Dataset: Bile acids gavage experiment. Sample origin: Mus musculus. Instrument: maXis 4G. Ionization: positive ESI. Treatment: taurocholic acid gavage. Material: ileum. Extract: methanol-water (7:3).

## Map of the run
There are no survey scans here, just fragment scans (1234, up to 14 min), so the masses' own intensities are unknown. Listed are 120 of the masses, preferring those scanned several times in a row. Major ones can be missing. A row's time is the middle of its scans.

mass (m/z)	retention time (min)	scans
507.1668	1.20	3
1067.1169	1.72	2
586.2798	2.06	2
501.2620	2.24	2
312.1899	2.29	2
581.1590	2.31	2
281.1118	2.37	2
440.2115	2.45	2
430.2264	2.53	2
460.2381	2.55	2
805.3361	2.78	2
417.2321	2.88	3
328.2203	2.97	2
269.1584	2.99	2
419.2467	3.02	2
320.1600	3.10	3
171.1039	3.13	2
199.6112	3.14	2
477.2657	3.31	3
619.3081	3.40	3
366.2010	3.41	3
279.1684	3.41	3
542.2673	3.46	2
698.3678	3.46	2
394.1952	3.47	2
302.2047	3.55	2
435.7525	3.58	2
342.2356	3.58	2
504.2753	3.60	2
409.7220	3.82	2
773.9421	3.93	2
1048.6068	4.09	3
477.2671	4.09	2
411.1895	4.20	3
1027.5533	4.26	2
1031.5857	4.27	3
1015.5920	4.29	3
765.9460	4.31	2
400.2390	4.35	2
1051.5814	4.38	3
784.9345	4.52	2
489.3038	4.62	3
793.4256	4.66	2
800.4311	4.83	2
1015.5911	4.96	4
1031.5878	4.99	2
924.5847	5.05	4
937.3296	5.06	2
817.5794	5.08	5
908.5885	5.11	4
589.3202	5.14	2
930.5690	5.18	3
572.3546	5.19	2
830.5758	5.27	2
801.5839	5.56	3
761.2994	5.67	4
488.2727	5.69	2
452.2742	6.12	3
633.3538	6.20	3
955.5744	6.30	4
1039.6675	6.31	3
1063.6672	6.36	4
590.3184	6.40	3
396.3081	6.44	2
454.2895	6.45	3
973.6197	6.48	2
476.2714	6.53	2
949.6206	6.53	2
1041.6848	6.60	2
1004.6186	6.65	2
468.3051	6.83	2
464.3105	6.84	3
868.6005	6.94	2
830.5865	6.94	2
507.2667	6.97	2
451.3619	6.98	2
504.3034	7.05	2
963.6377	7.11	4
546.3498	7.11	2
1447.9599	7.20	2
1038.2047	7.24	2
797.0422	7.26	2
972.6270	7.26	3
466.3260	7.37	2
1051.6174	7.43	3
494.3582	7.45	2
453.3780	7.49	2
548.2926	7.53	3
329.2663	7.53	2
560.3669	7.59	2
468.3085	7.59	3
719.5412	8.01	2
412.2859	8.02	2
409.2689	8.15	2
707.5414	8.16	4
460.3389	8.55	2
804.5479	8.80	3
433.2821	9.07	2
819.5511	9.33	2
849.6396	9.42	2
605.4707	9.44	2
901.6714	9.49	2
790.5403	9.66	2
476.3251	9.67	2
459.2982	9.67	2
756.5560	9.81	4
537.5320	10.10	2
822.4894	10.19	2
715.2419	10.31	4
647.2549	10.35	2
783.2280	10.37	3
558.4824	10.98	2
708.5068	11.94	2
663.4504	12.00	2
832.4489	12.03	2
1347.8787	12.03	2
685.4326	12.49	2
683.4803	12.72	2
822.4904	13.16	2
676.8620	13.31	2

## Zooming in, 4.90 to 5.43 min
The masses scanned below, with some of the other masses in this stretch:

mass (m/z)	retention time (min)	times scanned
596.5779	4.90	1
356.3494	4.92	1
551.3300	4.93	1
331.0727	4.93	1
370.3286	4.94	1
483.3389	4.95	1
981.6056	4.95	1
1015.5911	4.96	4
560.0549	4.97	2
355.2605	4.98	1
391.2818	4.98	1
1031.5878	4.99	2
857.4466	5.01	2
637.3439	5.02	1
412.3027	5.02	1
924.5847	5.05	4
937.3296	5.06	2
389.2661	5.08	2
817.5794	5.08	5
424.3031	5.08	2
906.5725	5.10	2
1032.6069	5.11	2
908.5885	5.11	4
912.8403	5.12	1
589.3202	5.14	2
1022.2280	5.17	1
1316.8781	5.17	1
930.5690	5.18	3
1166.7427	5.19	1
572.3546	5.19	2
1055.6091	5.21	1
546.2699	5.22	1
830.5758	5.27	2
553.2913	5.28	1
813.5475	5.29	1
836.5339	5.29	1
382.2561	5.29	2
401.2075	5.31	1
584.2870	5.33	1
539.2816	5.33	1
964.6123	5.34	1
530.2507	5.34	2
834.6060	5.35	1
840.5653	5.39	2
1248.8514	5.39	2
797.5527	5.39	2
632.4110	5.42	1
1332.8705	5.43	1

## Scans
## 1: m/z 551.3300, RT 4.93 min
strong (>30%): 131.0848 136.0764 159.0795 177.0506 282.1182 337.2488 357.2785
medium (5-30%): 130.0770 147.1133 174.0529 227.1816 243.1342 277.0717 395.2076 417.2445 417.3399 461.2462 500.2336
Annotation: Small ions: 147.1133 C6H15N2O2+, 136.0764 C8H10NO+. Commonly read as 136.0764 (tyrosine immonium), though other structures fit.

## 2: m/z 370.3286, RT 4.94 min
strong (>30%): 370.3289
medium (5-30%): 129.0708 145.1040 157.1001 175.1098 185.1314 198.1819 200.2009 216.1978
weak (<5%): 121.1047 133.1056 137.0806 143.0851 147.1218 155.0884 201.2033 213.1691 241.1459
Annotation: Small ions: 129.0708 C10H9+.

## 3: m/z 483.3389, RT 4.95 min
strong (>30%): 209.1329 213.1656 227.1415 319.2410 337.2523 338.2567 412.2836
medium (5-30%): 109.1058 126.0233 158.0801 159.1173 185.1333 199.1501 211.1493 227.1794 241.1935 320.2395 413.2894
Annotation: Tentatively glycocholic acid, CC(CCC(=O)NCC(=O)O)C1CCC2C3C(O)CC4CC(O)CCC4(C)C3CC(O)C12C (C26H43NO6, [M+NH4]+).
Peaks: m/z 159.1173 C12H15+; m/z 185.1333 C14H17+; m/z 209.1329 C16H17+; m/z 211.1493 C16H19+; m/z 227.1794 C17H23+; m/z 320.2395 C23H30N+; m/z 337.2523 C24H33O+; m/z 412.2836 C23H40O6+•
Candidates for C26H43NO6 [M+NH4]+, with the chance of each: glycocholic acid, CC(CCC(=O)NCC(=O)O)C1CCC2C3C(O)CC4CC(O)CCC4(C)C3CC(O)C12C 69%; glycohyocholic acid, CC(CCC(=O)NCC(=O)O)C1CCC2C3C(O)C(O)C4CC(O)CCC4(C)C3CCC12C 6%; CC(CCC(=O)NCC(=O)O)C1CCC2C3(O)CCC4CC(O)CCC4(C)C3CC(O)C12C 3%; something else 22%

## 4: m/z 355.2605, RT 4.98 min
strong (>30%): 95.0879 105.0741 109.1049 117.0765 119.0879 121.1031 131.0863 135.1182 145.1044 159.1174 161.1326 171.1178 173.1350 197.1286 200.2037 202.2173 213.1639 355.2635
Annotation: Ion formula C24H35O2+; adduct and structure open. May be an in-source fragment. Much of the strong signal is not assigned to this ion.

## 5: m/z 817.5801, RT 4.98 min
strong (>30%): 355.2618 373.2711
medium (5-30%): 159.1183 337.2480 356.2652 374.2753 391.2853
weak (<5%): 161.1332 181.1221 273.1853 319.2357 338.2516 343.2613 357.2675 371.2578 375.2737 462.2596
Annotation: Ion formula C48H81O10+; adduct and structure open. A better scan would help confirm this.

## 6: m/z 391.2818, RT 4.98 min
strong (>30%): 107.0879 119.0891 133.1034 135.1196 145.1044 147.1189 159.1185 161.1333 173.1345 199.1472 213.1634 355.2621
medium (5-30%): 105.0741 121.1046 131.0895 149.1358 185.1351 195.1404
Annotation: Ion formula C24H39O4+; adduct and structure open. A better scan would help confirm this. Much of the strong signal is not assigned to this ion.

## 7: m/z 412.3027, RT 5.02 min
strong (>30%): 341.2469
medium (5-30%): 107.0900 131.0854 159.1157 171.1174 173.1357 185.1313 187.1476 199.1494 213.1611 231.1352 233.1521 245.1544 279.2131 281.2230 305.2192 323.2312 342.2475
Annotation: Ion formula probably C23H42NO5+. A better scan would help confirm this.

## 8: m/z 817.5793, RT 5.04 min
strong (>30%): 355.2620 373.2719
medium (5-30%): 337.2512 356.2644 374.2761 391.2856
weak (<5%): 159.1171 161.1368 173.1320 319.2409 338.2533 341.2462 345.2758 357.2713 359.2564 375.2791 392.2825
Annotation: Ion formula C48H81O10+; adduct and structure open. A better scan would help confirm this.

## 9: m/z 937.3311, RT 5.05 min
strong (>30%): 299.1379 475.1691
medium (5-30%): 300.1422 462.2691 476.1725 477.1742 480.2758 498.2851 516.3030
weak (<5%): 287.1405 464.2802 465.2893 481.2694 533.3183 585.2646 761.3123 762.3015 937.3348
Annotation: [M+H]+ of C45H52N4O18; a weak lead is Bilirubin diglucuronide, C=CC1=C(C)C(=Cc2[nH]c(Cc3[nH]c(C=C4NC(=O)C(C)=C4C=C)c(C)c3CCC(=O)OC3OC(C(=O)O)C(O)C(O)C3O)c(CCC(=O)OC3OC(C(=O)O)C(O)C(O)C3O)c2C)NC1=O or something close to it.
Peaks: m/z 299.1379 C14H21NO6+•; m/z 480.2758 C29H38NO5+; m/z 937.3348 precursor
Candidates for C45H52N4O18 [M+H]+, with the chance of each: Bilirubin diglucuronide, C=CC1=C(C)C(=Cc2[nH]c(Cc3[nH]c(C=C4NC(=O)C(C)=C4C=C)c(C)c3CCC(=O)OC3OC(C(=O)O)C(O)C(O)C3O)c(CCC(=O)OC3OC(C(=O)O)C(O)C(O)C3O)c2C)NC1=O 30%; C=CC1=C(C)C(OC(=O)C2OC(O)C(O)C(O)C2O)=NC1=Cc1[nH]c(Cc2[nH]c(C=C3N=C(OC(=O)C4OC(O)C(O)C(O)C4O)C(C=C)=C3C)c(C)c2CCC(=O)O)c(CCC(=O)O)c1C 4%; something else 66%

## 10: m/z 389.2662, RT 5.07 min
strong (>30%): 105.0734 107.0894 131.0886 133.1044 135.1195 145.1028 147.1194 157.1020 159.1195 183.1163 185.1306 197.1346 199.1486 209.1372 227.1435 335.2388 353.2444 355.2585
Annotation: Ion formula C24H37O4+; adduct and structure open. A better scan would help confirm this. Much of the strong signal is not assigned to this ion.

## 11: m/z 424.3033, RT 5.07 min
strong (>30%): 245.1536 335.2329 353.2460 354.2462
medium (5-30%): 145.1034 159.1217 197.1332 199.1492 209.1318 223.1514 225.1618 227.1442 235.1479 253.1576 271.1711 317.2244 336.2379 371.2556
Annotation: Ion formula C24H42NO5+; adduct and structure open. A better scan would help confirm this. Much of the strong signal is not assigned to this ion.

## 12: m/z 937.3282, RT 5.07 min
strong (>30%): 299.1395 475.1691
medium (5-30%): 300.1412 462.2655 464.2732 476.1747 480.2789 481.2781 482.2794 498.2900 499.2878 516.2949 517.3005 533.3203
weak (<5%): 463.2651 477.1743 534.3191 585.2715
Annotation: [M+H]+ of C45H52N4O18; a weak lead is Bilirubin diglucuronide, C=CC1=C(C)C(=Cc2[nH]c(Cc3[nH]c(C=C4NC(=O)C(C)=C4C=C)c(C)c3CCC(=O)OC3OC(C(=O)O)C(O)C(O)C3O)c(CCC(=O)OC3OC(C(=O)O)C(O)C(O)C3O)c2C)NC1=O or something close to it. Likely class: Tetrapyrroles and derivatives.
Peaks: m/z 299.1395 C17H19N2O3+; m/z 481.2781 C21H41N2O10+
Candidates for C45H52N4O18 [M+H]+, with the chance of each: Bilirubin diglucuronide, C=CC1=C(C)C(=Cc2[nH]c(Cc3[nH]c(C=C4NC(=O)C(C)=C4C=C)c(C)c3CCC(=O)OC3OC(C(=O)O)C(O)C(O)C3O)c(CCC(=O)OC3OC(C(=O)O)C(O)C(O)C3O)c2C)NC1=O 29%; C=CC1=C(C)C(OC(=O)C2OC(O)C(O)C(O)C2O)=NC1=Cc1[nH]c(Cc2[nH]c(C=C3N=C(OC(=O)C4OC(O)C(O)C(O)C4O)C(C=C)=C3C)c(C)c2CCC(=O)O)c(CCC(=O)O)c1C 4%; something else 67%

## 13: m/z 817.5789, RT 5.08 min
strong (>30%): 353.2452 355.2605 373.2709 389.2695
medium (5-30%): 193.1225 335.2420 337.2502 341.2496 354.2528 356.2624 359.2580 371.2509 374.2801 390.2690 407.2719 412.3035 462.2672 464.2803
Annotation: Ion formula C48H81O10+; adduct and structure open. A better scan would help confirm this.

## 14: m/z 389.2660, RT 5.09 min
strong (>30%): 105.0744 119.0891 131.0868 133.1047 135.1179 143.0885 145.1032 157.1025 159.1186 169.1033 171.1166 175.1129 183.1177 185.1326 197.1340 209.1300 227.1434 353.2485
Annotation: Ion formula C24H37O4+; adduct and structure open.

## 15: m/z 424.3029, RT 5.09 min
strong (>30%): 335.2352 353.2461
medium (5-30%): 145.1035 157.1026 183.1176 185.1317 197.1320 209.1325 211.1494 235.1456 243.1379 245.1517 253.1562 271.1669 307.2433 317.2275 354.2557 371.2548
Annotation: Ion formula C24H42NO5+; adduct and structure open. A better scan would help confirm this.

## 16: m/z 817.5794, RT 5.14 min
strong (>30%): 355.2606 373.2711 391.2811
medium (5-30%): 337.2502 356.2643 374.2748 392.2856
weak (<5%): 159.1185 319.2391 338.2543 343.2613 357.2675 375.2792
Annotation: Ion formula C48H81O10+; adduct and structure open. A better scan would help confirm this.

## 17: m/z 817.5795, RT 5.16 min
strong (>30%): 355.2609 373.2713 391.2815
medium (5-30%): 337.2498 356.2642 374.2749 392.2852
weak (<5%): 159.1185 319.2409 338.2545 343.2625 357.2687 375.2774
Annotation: Ion formula C48H81O10+; adduct and structure open. A better scan would help confirm this.

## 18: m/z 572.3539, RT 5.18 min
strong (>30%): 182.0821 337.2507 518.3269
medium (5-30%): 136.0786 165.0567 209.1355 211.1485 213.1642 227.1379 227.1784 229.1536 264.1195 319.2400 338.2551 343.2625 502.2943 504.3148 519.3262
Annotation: Ion formula C33H50NO7+; adduct and structure open. Another ion of the same compound would help confirm this.

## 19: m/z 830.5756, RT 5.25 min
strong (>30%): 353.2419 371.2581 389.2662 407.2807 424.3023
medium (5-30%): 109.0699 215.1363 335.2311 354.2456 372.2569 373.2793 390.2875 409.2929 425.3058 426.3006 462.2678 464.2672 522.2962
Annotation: Ion formula probably C48H80NO10+. Another ion of the same compound would help confirm this.
Peaks: m/z 371.2581 C24H35O3+; m/z 373.2793 C27H35N+•; m/z 390.2875 C20H40NO6+; m/z 407.2807 C24H39O5+; m/z 424.3023 C31H38N+; m/z 426.3006 C27H40NO3+; m/z 464.2672 C25H38NO7+

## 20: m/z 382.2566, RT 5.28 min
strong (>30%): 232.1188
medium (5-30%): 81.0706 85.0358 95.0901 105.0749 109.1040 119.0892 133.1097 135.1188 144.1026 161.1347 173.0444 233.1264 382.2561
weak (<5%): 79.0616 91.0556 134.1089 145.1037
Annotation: A weak lead: CAR 14:3;O, C21H35NO5, [M+H]+. A better scan would help confirm this.
Peaks: m/z 81.0706 C6H9+; m/z 144.1026 C7H14NO2+; m/z 173.0444 C7H9O5+; m/z 232.1188 C10H18NO5+ (loss of C11H18); m/z 382.2561 precursor

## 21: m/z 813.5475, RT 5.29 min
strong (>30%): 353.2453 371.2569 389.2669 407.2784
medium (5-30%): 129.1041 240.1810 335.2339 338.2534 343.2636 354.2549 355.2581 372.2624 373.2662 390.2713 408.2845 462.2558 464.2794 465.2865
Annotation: Ion formula probably C48H77O10+. A better scan would help confirm this.

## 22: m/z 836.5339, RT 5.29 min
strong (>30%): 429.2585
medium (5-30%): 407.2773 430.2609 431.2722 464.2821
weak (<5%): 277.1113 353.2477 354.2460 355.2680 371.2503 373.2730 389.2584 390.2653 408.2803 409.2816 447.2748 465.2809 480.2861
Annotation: Ion formula probably C48H76NaO10+. What was isolated is the M+1 isotope of that ion.

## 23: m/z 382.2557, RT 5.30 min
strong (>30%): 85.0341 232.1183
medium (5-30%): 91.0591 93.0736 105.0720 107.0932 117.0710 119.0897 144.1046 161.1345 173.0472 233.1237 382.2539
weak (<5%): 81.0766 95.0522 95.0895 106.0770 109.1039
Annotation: Ion formula probably C21H36NO5+. A better scan would help confirm this.
Peaks: m/z 117.0710 C9H9+; m/z 173.0472 C10H7NO2+•; m/z 232.1183 C10H18NO5+ (loss of C11H18)

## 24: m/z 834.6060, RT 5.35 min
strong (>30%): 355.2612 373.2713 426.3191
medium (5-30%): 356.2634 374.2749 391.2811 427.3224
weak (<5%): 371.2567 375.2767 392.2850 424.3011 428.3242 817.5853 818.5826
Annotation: Ion formula probably C48H84NO10+. Another ion of the same compound would help confirm this.

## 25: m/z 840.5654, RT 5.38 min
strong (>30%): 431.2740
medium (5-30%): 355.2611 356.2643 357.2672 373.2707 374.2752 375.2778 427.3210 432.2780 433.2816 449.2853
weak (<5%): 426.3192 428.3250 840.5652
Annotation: Ion formula C48H80NaO10+; adduct and structure open. What was isolated is the M+1 isotope of that ion.

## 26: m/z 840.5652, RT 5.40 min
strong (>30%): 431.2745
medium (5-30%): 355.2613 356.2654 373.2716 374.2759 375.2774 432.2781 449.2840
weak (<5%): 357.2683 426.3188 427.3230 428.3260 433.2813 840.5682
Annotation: Ion formula C48H80NaO10+; adduct and structure open. What was isolated is the M+1 isotope of that ion.

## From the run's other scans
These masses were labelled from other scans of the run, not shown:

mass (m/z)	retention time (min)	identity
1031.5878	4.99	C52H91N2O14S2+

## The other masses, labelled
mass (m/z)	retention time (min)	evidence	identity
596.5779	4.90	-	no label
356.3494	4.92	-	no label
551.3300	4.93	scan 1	no label
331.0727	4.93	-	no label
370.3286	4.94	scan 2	no label
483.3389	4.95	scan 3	tentatively glycocholic acid, C26H43NO6 [M+NH4]+
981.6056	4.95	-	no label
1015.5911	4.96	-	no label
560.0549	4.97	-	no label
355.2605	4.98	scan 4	probably C24H35O2+ (the spectrum may be mixed)
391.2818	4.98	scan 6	probably C24H39O4+ (the spectrum may be mixed)
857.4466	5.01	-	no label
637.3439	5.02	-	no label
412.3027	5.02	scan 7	tentatively C23H42NO5+
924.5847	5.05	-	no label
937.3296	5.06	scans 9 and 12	tentatively Bilirubin diglucuronide or an isomer, C45H52N4O18 [M+H]+
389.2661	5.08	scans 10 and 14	probably C24H37O4+ (the spectrum may be mixed)
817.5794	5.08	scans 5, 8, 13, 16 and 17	probably C48H81O10+
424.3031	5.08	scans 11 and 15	probably C24H42NO5+ (the spectrum may be mixed)
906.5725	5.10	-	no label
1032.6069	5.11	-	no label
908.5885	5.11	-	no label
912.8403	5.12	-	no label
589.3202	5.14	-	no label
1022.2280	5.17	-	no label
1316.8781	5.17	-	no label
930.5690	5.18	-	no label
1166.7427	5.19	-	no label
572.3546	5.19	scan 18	probably C33H50NO7+
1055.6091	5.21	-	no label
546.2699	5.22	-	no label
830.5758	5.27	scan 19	tentatively C48H80NO10+
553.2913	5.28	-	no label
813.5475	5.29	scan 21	tentatively C48H77O10+
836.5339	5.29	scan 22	perhaps an isotope peak of C48H76NaO10+
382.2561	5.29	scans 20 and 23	tentatively CAR 14:3;O, C21H35NO5 [M+H]+
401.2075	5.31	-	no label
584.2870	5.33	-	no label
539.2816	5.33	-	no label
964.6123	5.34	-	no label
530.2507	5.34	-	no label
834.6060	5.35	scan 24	tentatively C48H84NO10+
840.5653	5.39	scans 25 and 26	perhaps an isotope peak of C48H80NaO10+
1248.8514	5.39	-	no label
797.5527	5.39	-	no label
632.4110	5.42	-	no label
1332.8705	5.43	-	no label